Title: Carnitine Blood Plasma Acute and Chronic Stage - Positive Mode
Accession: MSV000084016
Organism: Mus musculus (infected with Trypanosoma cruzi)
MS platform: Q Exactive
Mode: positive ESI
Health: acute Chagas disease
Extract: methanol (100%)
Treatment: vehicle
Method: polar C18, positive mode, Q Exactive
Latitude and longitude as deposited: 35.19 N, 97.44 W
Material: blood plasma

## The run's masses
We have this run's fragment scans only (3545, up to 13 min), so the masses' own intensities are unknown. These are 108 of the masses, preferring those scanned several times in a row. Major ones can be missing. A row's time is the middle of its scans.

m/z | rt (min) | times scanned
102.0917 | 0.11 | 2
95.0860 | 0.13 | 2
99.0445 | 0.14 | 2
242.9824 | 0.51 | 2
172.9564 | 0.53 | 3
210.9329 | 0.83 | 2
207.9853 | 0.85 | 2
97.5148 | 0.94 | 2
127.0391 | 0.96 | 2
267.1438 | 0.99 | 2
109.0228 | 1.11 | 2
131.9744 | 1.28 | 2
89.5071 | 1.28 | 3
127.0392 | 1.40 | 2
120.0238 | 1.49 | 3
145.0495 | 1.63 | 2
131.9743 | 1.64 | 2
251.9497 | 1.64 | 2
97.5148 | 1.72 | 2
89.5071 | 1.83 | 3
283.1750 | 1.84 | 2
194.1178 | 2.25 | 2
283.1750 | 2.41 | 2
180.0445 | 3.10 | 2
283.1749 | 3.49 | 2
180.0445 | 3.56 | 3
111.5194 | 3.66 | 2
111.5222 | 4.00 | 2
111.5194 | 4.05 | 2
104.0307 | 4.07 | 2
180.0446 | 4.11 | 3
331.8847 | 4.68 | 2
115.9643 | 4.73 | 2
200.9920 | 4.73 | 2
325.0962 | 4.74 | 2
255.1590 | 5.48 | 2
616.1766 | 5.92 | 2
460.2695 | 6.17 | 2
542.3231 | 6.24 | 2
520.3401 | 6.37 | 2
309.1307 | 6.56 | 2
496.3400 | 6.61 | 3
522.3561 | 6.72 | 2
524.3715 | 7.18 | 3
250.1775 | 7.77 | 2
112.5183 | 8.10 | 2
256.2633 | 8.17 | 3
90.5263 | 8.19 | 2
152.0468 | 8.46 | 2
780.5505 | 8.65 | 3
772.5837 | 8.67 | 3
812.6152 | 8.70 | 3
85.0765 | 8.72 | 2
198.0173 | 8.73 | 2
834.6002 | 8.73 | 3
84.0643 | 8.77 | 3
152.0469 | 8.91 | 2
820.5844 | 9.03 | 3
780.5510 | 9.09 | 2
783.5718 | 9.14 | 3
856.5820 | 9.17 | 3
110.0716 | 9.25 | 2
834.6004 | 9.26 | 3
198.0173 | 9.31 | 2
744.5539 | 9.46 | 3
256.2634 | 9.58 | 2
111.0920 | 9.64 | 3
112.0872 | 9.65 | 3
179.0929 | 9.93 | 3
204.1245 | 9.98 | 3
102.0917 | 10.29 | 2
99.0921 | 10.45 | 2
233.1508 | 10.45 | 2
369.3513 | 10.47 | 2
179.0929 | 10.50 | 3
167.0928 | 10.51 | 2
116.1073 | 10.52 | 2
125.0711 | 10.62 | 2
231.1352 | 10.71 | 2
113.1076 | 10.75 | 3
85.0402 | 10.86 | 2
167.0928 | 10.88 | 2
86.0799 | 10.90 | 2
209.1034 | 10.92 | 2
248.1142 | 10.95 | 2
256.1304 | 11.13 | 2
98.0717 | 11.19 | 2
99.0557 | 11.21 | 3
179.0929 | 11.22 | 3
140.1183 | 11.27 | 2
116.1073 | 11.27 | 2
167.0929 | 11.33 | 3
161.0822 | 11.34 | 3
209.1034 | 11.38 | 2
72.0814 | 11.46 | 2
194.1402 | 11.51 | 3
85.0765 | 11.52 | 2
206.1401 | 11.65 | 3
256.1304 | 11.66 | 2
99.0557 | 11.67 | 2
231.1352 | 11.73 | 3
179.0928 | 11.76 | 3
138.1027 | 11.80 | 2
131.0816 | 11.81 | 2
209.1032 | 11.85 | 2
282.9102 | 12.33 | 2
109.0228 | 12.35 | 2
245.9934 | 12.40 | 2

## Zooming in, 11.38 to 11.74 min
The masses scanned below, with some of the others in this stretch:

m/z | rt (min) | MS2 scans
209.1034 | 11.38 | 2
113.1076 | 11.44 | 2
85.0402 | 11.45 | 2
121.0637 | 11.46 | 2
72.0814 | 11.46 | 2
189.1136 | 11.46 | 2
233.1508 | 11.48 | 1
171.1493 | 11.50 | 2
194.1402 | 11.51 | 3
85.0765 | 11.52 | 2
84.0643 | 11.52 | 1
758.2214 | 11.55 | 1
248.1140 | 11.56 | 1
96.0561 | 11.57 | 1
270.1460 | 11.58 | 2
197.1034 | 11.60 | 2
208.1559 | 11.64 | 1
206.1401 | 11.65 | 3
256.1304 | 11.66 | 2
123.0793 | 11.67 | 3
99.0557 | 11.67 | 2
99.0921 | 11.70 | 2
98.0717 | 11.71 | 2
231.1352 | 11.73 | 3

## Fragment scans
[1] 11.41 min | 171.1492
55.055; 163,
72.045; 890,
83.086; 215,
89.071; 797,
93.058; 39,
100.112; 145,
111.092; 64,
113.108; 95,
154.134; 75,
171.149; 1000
Likely formula C9H18N2O ([M+H]+, ion C9H19N2O+). Estimated probability 0.88.
Ranked candidates for C9H18N2O [M+H]+:
  3-Cyclohexyl-1,1-dimethylurea, CN(C)C(=O)NC1CCCCC1: 27%
  none of these: 73%
Peaks:
  171.149: C9H19N2O+ (precursor)
  113.108: C6H13N2+ loss of C3H6O
  111.092: C6H11N2+ loss of C3H8O
  100.112: C6H14N+ loss of C3H5NO
  89.071: C3H9N2O+ loss of C6H10
  83.086: C6H11+ loss of C3H8N2O
  72.045: C3H6NO+ loss of C6H13N
  55.055: C4H7+

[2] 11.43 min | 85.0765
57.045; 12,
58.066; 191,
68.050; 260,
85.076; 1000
Likely formula C4H8N2 ([M+H]+, ion C4H9N2+). Estimated probability 0.71.
Ranked candidates for C4H8N2 [M+H]+:
  4-aminobutanenitrile, N#CCCCN: 11%
  2-methylpropane-1,3-diimine, CC(C=N)C=N: 4%
  none of these: 85%
Peaks:
  85.076: C4H9N2+ (precursor)
  68.050: C4H6N+ loss of NH3
  58.066: C3H8N+ loss of HCN
  57.045: C2H5N2+ loss of C2H4

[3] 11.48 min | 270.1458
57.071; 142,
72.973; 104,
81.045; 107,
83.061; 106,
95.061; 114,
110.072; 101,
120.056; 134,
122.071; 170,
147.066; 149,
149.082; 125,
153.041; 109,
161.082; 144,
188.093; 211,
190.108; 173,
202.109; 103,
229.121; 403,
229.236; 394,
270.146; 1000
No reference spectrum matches. Formula: undetermined. By mass alone: 122.071 C6H8N3+, 120.056 C6H6N3+, 110.072 C5H8N3+, 95.061 C5H7N2+, 83.061 C4H7N2+, 81.045 C4H5N2+, 57.071 C4H9+. Possible markers: 110.072 (histidine immonium).

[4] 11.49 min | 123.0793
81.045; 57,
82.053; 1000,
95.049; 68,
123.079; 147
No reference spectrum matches. Formula: undetermined. By mass alone: 95.049 C6H7O+, 81.045 C4H5N2+.

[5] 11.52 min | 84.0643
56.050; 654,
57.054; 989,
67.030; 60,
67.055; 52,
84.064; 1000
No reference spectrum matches. Formula: undetermined. Precursor loses HCN to 57.054.

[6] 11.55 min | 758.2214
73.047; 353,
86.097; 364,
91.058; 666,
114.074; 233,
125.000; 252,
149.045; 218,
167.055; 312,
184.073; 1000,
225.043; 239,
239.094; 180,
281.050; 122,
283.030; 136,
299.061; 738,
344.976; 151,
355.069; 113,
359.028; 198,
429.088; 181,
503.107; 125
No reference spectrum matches. Formula: undetermined. By mass alone: 86.097 C5H12N+.

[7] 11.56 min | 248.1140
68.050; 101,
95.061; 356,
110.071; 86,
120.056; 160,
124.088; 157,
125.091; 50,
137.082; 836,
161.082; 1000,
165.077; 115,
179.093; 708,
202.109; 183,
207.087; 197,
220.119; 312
Best ion formula, uncertain: C11H14N5O2+. Estimated probability 0.61.
Peaks:
  220.119: C10H14N5O+ loss of CO
  202.109: C10H12N5+ loss of CH2O2
  179.093: C8H11N4O+ loss of C3H3NO
  165.077: C7H9N4O+ loss of C4H5NO
  161.082: C8H9N4+ loss of C3H5NO2
  137.082: C6H9N4+
  124.088: C6H10N3+
  120.056: C6H6N3+
  110.071: C5H8N3+
  95.061: C5H7N2+
  68.050: C4H6N+

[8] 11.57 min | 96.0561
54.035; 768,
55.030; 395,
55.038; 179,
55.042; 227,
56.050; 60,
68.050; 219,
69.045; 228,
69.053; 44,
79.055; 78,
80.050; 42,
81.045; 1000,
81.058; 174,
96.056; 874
Best ion formula, uncertain: C4H6N3+. Estimated probability 0.70.
Ranked candidates for C4H5N3 [M+H]+:
  2-aminopyrimidine, Nc1ncccn1: 14%
  none of these: 86%
Peaks:
  96.056: C4H6N3+ (precursor)
  69.045: C3H5N2+ loss of HCN
  56.050: C3H6N+ loss of CN2
  55.030: C2H3N2+ loss of C2H3N
  54.035: C3H4N+ loss of CH2N2

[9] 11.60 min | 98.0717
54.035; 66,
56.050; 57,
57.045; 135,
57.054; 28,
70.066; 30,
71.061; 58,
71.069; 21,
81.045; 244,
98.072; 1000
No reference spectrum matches. Formula candidates: C4H8N3+, score 0.90. Top candidate: [M+H]+ of C4H7N3. Assuming C4H8N3+: fragments: 81.045 C4H5N2+, 71.061 C3H7N2+, 57.045 C2H5N2+, 56.050 C3H6N+, 54.035 C3H4N+. Precursor loses NH3 to 81.045, HCN to 71.061.

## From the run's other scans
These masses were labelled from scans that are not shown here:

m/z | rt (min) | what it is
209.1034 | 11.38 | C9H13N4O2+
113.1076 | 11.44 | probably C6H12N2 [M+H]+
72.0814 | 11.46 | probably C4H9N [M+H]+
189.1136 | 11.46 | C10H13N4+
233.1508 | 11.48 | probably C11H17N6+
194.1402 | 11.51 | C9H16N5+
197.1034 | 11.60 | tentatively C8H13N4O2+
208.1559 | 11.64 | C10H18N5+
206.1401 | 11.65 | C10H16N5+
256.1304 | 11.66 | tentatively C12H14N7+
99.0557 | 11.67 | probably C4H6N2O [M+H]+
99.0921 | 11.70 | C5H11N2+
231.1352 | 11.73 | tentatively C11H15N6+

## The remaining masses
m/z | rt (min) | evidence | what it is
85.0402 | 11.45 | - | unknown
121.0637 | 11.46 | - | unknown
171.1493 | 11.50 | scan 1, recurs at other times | probably C9H18N2O [M+H]+ (perhaps background, or a peak's tail)
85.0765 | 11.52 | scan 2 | probably C4H8N2 [M+H]+
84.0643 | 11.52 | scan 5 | unknown
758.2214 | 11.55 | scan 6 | unknown
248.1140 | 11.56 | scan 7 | tentatively C11H14N5O2+
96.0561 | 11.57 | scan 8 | tentatively C4H6N3+
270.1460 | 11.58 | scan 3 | unknown
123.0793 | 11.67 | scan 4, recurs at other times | unknown (perhaps background, or a peak's tail)
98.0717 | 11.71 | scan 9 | unknown